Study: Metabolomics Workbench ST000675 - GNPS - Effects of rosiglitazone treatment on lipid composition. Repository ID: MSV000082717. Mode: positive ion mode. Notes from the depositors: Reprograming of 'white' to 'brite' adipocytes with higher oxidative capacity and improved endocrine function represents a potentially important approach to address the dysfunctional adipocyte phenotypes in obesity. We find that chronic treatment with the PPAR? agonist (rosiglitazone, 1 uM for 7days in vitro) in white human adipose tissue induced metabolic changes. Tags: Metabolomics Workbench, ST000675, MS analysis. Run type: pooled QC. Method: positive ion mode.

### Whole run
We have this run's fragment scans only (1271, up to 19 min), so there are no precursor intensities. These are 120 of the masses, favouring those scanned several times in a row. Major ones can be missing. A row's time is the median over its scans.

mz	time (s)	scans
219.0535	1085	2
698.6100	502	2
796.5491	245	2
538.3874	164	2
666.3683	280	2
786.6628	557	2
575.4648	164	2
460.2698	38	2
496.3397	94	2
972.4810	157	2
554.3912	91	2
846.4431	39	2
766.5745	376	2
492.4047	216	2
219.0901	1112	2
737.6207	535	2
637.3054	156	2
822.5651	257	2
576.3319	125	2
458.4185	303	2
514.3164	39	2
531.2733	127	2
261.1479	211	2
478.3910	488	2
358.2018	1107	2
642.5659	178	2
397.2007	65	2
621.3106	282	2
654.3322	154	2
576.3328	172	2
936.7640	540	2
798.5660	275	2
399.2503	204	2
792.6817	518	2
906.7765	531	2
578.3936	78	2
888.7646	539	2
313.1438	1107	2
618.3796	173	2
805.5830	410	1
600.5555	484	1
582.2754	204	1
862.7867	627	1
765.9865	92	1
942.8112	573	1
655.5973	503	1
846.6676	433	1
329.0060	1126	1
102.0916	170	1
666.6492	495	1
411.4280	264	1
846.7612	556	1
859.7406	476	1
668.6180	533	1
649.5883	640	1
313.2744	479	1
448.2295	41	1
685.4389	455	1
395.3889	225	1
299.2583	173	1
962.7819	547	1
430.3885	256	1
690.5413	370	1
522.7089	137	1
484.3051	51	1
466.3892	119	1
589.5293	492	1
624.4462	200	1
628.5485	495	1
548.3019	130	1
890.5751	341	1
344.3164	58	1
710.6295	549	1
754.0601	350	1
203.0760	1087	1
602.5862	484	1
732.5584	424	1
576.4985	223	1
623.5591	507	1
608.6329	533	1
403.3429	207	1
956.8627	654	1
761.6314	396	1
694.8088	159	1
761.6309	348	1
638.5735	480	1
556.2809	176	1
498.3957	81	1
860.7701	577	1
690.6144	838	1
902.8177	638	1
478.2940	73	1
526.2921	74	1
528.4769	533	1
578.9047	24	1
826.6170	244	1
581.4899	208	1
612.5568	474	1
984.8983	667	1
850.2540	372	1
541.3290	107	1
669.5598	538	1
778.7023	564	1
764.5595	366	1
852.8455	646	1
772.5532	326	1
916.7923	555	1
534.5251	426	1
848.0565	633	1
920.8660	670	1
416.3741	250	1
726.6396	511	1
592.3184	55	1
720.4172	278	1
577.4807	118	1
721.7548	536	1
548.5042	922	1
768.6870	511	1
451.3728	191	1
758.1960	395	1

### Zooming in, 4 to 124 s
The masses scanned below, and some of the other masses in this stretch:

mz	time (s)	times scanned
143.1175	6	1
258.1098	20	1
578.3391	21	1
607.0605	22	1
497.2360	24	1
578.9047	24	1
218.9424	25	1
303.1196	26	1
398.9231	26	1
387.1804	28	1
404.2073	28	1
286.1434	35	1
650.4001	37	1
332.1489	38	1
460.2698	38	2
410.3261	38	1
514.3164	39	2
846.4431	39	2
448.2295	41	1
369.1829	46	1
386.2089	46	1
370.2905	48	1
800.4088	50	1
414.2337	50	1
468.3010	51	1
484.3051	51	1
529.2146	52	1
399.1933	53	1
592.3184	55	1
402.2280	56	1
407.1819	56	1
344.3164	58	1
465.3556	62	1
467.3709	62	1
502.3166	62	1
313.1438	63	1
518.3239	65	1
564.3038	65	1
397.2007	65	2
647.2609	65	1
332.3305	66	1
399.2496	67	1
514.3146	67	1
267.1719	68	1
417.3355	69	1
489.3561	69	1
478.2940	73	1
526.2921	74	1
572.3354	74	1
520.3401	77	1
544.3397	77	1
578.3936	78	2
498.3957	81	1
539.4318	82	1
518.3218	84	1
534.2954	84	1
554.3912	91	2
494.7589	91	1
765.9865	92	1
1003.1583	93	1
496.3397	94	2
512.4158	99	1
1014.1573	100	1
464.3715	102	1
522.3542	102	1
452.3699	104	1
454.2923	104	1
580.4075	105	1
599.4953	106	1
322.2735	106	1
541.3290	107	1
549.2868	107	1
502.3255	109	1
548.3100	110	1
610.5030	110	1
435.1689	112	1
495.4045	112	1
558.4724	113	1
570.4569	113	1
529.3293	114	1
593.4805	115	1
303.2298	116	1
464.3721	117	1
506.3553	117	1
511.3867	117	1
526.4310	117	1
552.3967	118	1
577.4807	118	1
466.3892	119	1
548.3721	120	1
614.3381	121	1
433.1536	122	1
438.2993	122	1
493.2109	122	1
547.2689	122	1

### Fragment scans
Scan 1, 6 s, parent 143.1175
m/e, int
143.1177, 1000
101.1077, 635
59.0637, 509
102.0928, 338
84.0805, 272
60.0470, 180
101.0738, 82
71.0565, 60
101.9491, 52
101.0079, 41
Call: The ion is C7H15N2O+.
Annotated peaks:
- 143.1177 C7H15N2O+ (precursor)
- 102.0928 C5H12NO+ loss of C2H3N
- 101.1077 C5H13N2+ loss of C2H2O
- 84.0805 C5H10N+ loss of C2H5NO

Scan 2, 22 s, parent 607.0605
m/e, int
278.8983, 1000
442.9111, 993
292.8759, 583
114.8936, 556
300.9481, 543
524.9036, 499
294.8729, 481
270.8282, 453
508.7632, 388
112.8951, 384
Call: Likely inorganic or metal-containing ion.

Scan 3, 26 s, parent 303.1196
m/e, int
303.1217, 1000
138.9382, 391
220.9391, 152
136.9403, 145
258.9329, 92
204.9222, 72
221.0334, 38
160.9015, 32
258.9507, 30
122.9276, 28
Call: The ion is C15H20NaO5+. Another ion of the same compound would help confirm this.

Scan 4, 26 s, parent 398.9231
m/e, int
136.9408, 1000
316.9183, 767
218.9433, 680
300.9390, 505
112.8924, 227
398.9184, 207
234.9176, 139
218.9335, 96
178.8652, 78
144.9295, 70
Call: Likely inorganic or metal-containing ion.

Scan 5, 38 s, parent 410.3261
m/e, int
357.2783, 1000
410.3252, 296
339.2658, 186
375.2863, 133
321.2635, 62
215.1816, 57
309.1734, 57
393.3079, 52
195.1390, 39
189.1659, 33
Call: [M+NH4]+ of C24H40O4; probably ChenoDeoxyCholic acid, CC(CCC(=O)O)C1CCC2C3C(O)CC4CC(O)CCC4(C)C3CCC12C or a near isomer. Likely class: Steroids and steroid derivatives. This scan alone may not settle the call.
Annotated peaks:
- 410.3252 C24H44NO4+ (precursor)
- 357.2783 C24H37O2+ loss of 2 H2O + NH3
- 215.1816 C16H23+

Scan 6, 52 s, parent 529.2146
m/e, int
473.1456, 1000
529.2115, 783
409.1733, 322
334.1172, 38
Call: Best formula C27H25FN8O3 as [M+H]+; not identified further.
Annotated peaks:
- 529.2115 C27H26FN8O3+ (precursor)
- 473.1456 C23H18FN8O3+ loss of C4H8
- 409.1733 C19H21N8O3+

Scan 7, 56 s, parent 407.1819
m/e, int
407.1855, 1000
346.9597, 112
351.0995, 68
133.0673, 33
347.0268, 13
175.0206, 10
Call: The ion is C23H28NaO5+. Another ion of the same compound would help confirm this.

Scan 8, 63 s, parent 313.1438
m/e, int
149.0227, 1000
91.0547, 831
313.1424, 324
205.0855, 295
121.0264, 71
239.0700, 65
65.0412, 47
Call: [M+H]+ of C19H20O4; probably Benzyl butyl phthalate, CCCCOC(=O)c1ccccc1C(=O)OCc1ccccc1 or a near isomer. Likely class: Benzene and substituted derivatives.
Structure candidates for C19H20O4 [M+H]+, most likely first:
- Benzyl butyl phthalate, CCCCOC(=O)c1ccccc1C(=O)OCc1ccccc1: 0.45
- none of these: 0.55
Annotated peaks:
- 313.1424 C19H21O4+ (precursor)
- 239.0700 C15H11O3+ loss of C4H10O
- 205.0855 C12H13O3+
- 149.0227 C8H5O3+
- 91.0547 C7H7+

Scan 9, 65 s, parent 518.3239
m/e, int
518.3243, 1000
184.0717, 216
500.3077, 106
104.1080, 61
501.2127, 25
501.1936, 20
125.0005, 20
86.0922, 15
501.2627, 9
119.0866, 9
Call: Lipid: LPC 18:3 (C26H48NO7P, [M+H]+).
Annotated peaks:
- 518.3243 C26H49NO7P+ (precursor)
- 125.0005 C2H6O4P+
- 119.0866 C9H11+
- 104.1080 C5H14NO+

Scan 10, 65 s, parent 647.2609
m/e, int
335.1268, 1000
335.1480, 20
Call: Appears at about the same time as scan 8, and together they fit one molecule, C19H20O4, as [M+H]+ there and [2M+Na]+ here. [2M+Na]+ of C19H20O4: Benzyl butyl phthalate, CCCCOC(=O)c1ccccc1C(=O)OCc1ccccc1, or an isomer much like it. Another ion of the same compound would help confirm this.

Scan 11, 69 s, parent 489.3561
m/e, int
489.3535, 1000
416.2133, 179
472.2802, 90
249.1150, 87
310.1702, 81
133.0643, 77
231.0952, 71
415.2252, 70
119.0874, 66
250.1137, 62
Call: No formula scored well. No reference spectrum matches.

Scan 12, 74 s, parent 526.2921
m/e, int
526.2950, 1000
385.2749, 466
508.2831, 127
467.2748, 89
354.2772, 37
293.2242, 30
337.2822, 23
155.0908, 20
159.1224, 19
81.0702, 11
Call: lysophosphatidylethanolamine; LPE 22:6; C27H44NO7P; [M+H]+.
Annotated peaks:
- 526.2950 C27H45NO7P+ (precursor)
- 508.2831 C27H43NO6P+ loss of H2O
- 385.2749 C25H37O3+
- 293.2242 C15H34O3P+

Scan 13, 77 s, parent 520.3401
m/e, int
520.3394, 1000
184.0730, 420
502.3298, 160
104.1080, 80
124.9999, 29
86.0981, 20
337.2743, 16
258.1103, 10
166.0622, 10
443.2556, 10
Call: LPC 18:2, C26H50NO7P, [M+H]+; lysophosphatidylcholine by its class-specific fragments. Double-bond position and branching are not determined.
Annotated peaks:
- 520.3394 C26H51NO7P+ (precursor)
- 502.3298 C26H49NO6P+ loss of H2O
- 184.0730 C5H15NO4P+
- 124.9999 C2H6O4P+
- 104.1080 C5H14NO+

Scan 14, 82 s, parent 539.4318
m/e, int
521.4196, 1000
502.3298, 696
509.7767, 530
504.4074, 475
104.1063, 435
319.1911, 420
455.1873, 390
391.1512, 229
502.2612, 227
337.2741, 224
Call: Neutral losses: H2O to 521.4196. Small ions: 104.1063 C5H14NO+. No formula scored well. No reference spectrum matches.

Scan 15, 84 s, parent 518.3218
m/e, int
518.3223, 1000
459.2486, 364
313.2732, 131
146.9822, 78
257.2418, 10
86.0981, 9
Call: Tentatively the lipid LPC 16:0 (C24H50NO7P, [M+Na]+).
Annotated peaks:
- 518.3223 C24H50NNaO7P+ (precursor)
- 459.2486 C21H41NaO7P+ loss of C3H9N
- 313.2732 C19H37O3+
- 146.9822 C2H5NaO4P+

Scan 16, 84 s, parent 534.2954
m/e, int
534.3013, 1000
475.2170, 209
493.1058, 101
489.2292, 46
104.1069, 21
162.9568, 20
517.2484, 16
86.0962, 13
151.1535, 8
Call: Comes out with scan 15, and the two masses fit one molecule, C24H50NO7P, as [M+Na]+ there and [M+K]+ here. The ion is then C24H50KNO7P+.

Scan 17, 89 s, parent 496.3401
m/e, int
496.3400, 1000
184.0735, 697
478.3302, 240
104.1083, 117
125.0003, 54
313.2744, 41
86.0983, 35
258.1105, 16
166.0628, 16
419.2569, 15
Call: Lipid: LPC 16:0 (C24H50NO7P, [M+H]+).
Annotated peaks:
- 496.3400 C24H51NO7P+ (precursor)
- 478.3302 C24H49NO6P+ loss of H2O
- 313.2744 C19H37O3+
- 184.0735 C5H15NO4P+
- 125.0003 C2H6O4P+
- 104.1083 C5H14NO+

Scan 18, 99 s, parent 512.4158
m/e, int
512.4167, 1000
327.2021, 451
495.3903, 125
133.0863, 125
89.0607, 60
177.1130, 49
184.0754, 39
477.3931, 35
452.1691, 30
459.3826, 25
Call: C26H58NO8+; most likely C26H54O8 as [M+NH4]+. No structure assigned. Likely class: Organooxygen compounds.
Structure candidates for C26H54O8 [M+NH4]+, most likely first:
- Dodecylheptaglycol, CCCCCCCCCCCCOCCOCCOCCOCCOCCOCCOCCO: 0.18
- CCCCCCCCCCC(C)OCCOCCOCCOCCOCCOCCOCCO (in silico): 0.07
- CCCCCCCC(CCCC)OCCOCCOCCOCCOCCOCCOCCO: 0.06
- none of these: 0.69
Annotated peaks:
- 512.4167 C26H58NO8+ (precursor)
- 495.3903 C26H55O8+ loss of NH3
- 327.2021 C14H31O8+
- 177.1130 C8H17O4+
- 133.0863 C6H13O3+
- 89.0607 C4H9O2+

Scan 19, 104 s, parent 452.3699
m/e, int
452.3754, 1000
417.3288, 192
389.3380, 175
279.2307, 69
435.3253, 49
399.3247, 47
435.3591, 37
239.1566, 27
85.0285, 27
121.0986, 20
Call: Small ions: 85.0285 C4H5O2+. No formula scored well. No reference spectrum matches.

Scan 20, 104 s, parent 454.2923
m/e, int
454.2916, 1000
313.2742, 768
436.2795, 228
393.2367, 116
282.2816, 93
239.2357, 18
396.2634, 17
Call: Fragments are those of a lysophosphatidylethanolamine. Mass fits LPE 16:0, C21H44NO7P, as [M+H]+.
Annotated peaks:
- 454.2916 C21H45NO7P+ (precursor)
- 313.2742 C19H37O3+
- 282.2816 C18H36NO+

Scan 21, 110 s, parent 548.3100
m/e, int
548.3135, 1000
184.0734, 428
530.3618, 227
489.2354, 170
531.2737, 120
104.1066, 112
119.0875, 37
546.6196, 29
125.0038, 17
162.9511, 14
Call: Neutral losses: C3H9N to 489.2354. Small ions: 104.1066 C5H14NO+. No formula scored well. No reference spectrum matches.

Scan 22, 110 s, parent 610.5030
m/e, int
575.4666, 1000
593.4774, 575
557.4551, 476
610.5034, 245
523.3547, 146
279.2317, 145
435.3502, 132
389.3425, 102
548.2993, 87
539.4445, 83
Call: C36H68NO6+; most likely C36H64O6 as [M+NH4]+. No structure assigned.
Annotated peaks:
- 610.5034 C36H68NO6+ (precursor)
- 593.4774 C36H65O6+ loss of NH3
- 575.4666 C36H63O5+ loss of H2O + NH3
- 557.4551 C36H61O4+ loss of 2 H2O + NH3
- 539.4445 C36H59O3+
- 435.3502 C27H47O4+
- 389.3425 C26H45O2+
- 279.2317 C18H31O2+

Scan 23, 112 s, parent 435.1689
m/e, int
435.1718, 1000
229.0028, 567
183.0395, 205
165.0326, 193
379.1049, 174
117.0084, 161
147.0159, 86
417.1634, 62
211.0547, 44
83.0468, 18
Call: C19H33O7P2+; most likely C19H32O7P2 as [M+H]+. No structure assigned. Likely class: Benzene and substituted derivatives.
Structure candidates for C19H32O7P2 [M+H]+, most likely first:
- CC(C)(C)c1ccc(OP2OCC(CO)(COP(O)O)CO2)c(C(C)(C)C)c1 (in silico): 0.20
- none of these: 0.80
Annotated peaks:
- 435.1718 C19H33O7P2+ (precursor)
- 417.1634 C19H31O6P2+ loss of H2O
- 379.1049 C15H25O7P2+ loss of C4H8
- 229.0028 C5H11O6P2+

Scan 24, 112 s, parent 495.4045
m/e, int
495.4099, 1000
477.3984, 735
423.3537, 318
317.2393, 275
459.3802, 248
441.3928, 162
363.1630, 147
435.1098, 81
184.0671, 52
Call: Ion formula probably C30H55O5+.

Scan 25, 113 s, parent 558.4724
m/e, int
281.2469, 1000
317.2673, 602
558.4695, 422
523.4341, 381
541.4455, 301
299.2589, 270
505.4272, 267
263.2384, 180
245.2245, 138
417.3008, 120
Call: Ion formula probably C32H64NO6+.
Annotated peaks:
- 558.4695 C32H64NO6+ (precursor)
- 541.4455 C32H61O6+ loss of NH3
- 523.4341 C32H59O5+ loss of H2O + NH3
- 505.4272 C32H57O4+ loss of 2 H2O + NH3
- 317.2673 C18H37O4+
- 299.2589 C18H35O3+
- 281.2469 C18H33O2+
- 263.2384 C18H31O+

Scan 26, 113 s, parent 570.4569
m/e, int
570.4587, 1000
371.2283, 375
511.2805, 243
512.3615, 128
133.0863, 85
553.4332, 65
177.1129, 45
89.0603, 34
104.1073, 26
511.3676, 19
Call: C29H64NO9+; most likely C29H60O9 as [M+NH4]+. No structure assigned.
Structure candidates for C29H60O9 [M+NH4]+, most likely first:
- CCCCCCCCCCCC(C)OCCOCCOCCOCCOCCOCCOCCOCCO: 0.23
- CCCCCCCCCCCCCOCCOCCOCCOCCOCCOCCOCCOCCO: 0.06
- CCCCCCC(CCCCCC)OCCOCCOCCOCCOCCOCCOCCOCCO (in silico): 0.03
- none of these: 0.68
Annotated peaks:
- 570.4587 C29H64NO9+ (precursor)
- 553.4332 C29H61O9+ loss of NH3
- 371.2283 C16H35O9+
- 177.1129 C8H17O4+
- 133.0863 C6H13O3+
- 89.0603 C4H9O2+

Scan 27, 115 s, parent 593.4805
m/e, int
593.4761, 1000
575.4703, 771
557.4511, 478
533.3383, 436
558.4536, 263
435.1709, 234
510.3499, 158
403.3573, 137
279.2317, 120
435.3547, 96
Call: Elutes with scan 22, and together they fit one molecule, C36H64O6, as [M+NH4]+ there and [M+H]+ here. Without that clue: Neutral losses: H2O to 575.4703. No formula scored well. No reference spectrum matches.

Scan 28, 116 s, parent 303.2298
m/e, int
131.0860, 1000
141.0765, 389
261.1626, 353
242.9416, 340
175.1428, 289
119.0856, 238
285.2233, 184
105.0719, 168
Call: Small ions: 131.0860 C10H11+, 119.0856 C9H11+. No formula scored well. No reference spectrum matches.

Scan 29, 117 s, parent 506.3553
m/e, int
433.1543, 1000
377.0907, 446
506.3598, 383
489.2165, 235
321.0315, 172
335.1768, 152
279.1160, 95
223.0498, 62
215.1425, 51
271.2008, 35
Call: Ion formula probably C26H53NO6P+. Some main peaks are unassigned, so the spectrum may be mixed.

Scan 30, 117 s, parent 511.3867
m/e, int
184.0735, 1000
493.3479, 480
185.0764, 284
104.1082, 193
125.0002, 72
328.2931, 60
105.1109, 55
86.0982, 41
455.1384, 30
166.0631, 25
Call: C25H56N2O6P+; most likely C25H52NO6P as [M+NH4]+. No structure assigned. Likely class: Glycerophospholipids.
Annotated peaks:
- 184.0735 C5H15NO4P+
- 125.0002 C2H6O4P+
- 104.1082 C5H14NO+

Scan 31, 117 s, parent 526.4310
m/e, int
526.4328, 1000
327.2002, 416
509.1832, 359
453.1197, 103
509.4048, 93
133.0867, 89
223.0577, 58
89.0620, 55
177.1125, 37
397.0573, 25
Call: C27H60NO8+; most likely C27H56O8 as [M+NH4]+. No structure assigned. This scan alone may not settle the call.
Structure candidates for C27H56O8 [M+NH4]+, most likely first:
- CCCCCCCCCCCCCOCCOCCOCCOCCOCCOCCOCCO: 0.10
- CC(C)CCCCCCCCCCOCCOCCOCCOCCOCCOCCOCCO: 0.05
- CCCCCCCCCCCC(C)OCCOCCOCCOCCOCCOCCOCCO (in silico): 0.05
- none of these: 0.80
Annotated peaks:
- 526.4328 C27H60NO8+ (precursor)
- 509.4048 C27H57O8+ loss of NH3
- 327.2002 C14H31O8+

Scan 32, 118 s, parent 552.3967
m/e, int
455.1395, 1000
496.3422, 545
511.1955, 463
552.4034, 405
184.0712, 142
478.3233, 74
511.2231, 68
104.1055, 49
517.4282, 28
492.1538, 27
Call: Ion formula probably C28H59NO7P+. Some main peaks are unassigned, so the spectrum may be mixed.

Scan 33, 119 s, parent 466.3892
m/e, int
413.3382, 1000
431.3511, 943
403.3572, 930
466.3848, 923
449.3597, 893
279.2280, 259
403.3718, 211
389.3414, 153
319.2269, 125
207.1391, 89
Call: Neutral losses: H2O + NH3 to 431.3511. No formula scored well. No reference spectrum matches.

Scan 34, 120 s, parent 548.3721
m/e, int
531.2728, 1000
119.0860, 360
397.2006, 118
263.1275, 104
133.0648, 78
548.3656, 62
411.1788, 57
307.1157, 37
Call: The ion is C28H55NO7P+. Some main peaks are unassigned, so the spectrum may be mixed.

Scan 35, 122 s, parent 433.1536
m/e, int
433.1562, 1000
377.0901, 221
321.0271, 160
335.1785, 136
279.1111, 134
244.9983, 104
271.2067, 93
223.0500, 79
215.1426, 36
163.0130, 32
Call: Neutral losses: C4H8 to 377.0901, H3PO4 to 335.1785. Formula candidates: C21H26N2O6P+, score 0.16; C24H27NaO4P+, score 0.11. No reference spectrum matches.

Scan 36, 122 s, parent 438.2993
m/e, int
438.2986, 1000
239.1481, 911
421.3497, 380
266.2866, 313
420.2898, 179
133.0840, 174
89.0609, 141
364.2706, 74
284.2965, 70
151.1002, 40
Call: Ion formula probably C21H45NO6P+.

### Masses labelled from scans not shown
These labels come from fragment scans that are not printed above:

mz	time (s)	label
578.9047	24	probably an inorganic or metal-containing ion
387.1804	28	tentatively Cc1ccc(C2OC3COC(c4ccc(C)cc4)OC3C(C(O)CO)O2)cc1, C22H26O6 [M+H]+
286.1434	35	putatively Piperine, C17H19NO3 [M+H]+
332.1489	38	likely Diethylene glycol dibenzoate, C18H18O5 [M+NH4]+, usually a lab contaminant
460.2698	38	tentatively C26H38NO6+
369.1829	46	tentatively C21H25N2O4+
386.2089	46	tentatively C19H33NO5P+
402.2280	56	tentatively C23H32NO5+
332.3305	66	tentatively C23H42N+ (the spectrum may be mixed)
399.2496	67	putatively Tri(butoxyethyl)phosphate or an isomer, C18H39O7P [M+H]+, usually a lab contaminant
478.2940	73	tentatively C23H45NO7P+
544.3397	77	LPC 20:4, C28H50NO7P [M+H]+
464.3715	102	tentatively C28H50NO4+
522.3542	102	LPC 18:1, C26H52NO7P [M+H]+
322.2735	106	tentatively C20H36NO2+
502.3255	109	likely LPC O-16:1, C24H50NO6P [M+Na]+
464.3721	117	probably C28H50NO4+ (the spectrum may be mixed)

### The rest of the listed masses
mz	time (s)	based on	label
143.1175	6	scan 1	C7H15N2O+
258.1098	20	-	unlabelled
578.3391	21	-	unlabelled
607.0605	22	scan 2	probably an inorganic or metal-containing ion
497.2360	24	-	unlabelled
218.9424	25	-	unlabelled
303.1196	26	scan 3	probably C15H20NaO5+
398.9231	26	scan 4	probably an inorganic or metal-containing ion
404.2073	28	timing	probably [M+NH4]+ of the molecule that gives 387.1804 (C22H26O6)
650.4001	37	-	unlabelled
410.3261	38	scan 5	likely ChenoDeoxyCholic acid or an isomer, C24H40O4 [M+NH4]+
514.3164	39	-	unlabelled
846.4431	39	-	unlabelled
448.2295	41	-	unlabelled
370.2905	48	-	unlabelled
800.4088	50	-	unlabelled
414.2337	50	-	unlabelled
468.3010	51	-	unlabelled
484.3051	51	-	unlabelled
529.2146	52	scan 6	probably C27H25FN8O3 [M+H]+
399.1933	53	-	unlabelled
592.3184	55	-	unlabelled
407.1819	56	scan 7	probably C23H28NaO5+
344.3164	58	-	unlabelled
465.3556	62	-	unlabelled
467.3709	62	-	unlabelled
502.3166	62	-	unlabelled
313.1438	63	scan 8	likely Benzyl butyl phthalate or an isomer, C19H20O4 [M+H]+, usually a lab contaminant
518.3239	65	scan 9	LPC 18:3, C26H48NO7P [M+H]+
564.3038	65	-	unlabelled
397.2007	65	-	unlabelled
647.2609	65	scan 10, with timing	probably [2M+Na]+ of the molecule that gives 313.1438 (likely Benzyl butyl phthalate or an isomer), usually a lab contaminant
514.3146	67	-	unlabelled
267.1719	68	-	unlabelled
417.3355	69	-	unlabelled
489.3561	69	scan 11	unlabelled
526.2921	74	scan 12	LPE 22:6, C27H44NO7P [M+H]+
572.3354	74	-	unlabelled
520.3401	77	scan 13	LPC 18:2, C26H50NO7P [M+H]+
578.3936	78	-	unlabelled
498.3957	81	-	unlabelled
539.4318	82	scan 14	unlabelled
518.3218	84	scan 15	tentatively LPC 16:0, C24H50NO7P [M+Na]+
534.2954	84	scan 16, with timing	probably [M+K]+ of the molecule that gives 518.3218 (tentatively LPC 16:0)
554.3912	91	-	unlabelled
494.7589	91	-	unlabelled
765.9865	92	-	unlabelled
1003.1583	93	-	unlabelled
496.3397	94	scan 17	LPC 16:0, C24H50NO7P [M+H]+
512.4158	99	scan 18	probably C26H54O8 [M+NH4]+
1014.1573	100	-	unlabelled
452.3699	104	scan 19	unlabelled
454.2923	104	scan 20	LPE 16:0, C21H44NO7P [M+H]+
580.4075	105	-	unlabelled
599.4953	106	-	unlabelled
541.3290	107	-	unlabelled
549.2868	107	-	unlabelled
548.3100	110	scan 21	unlabelled
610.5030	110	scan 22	probably C36H64O6 [M+NH4]+
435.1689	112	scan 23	probably C19H32O7P2 [M+H]+
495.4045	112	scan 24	tentatively C30H55O5+
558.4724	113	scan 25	tentatively C32H64NO6+
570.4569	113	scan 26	probably C29H60O9 [M+NH4]+
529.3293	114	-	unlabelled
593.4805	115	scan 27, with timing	probably [M+H]+ of the molecule that gives 610.5030 (C36H64O6)
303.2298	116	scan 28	unlabelled
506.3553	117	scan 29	tentatively C26H53NO6P+ (the spectrum may be mixed)
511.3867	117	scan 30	probably C25H52NO6P [M+NH4]+
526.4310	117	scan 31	probably C27H56O8 [M+NH4]+
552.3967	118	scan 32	tentatively C28H59NO7P+ (the spectrum may be mixed)
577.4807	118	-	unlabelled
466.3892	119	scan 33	unlabelled
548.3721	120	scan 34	probably C28H55NO7P+ (the spectrum may be mixed)
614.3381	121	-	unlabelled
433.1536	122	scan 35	unlabelled
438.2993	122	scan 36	tentatively C21H45NO6P+
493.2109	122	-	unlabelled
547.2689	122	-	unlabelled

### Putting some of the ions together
- At 28 s, 2 masses probably come from one molecule, tentatively Cc1ccc(C2OC3COC(c4ccc(C)cc4)OC3C(C(O)CO)O2)cc1 (C22H26O6): 387.1804 [M+H]+ and 404.2073 [M+NH4]+.
- At 63 s, 2 masses probably come from one molecule, likely Benzyl butyl phthalate or an isomer (C19H20O4), usually a lab contaminant: 313.1438 [M+H]+ and 647.2609 [2M+Na]+.
- At 84 s, 2 masses probably come from one molecule, tentatively LPC 16:0 (C24H50NO7P): 518.3218 [M+Na]+ and 534.2954 [M+K]+.
- At 110 s, 2 masses probably come from one molecule, C36H64O6: 610.5030 [M+NH4]+ and 593.4805 [M+H]+.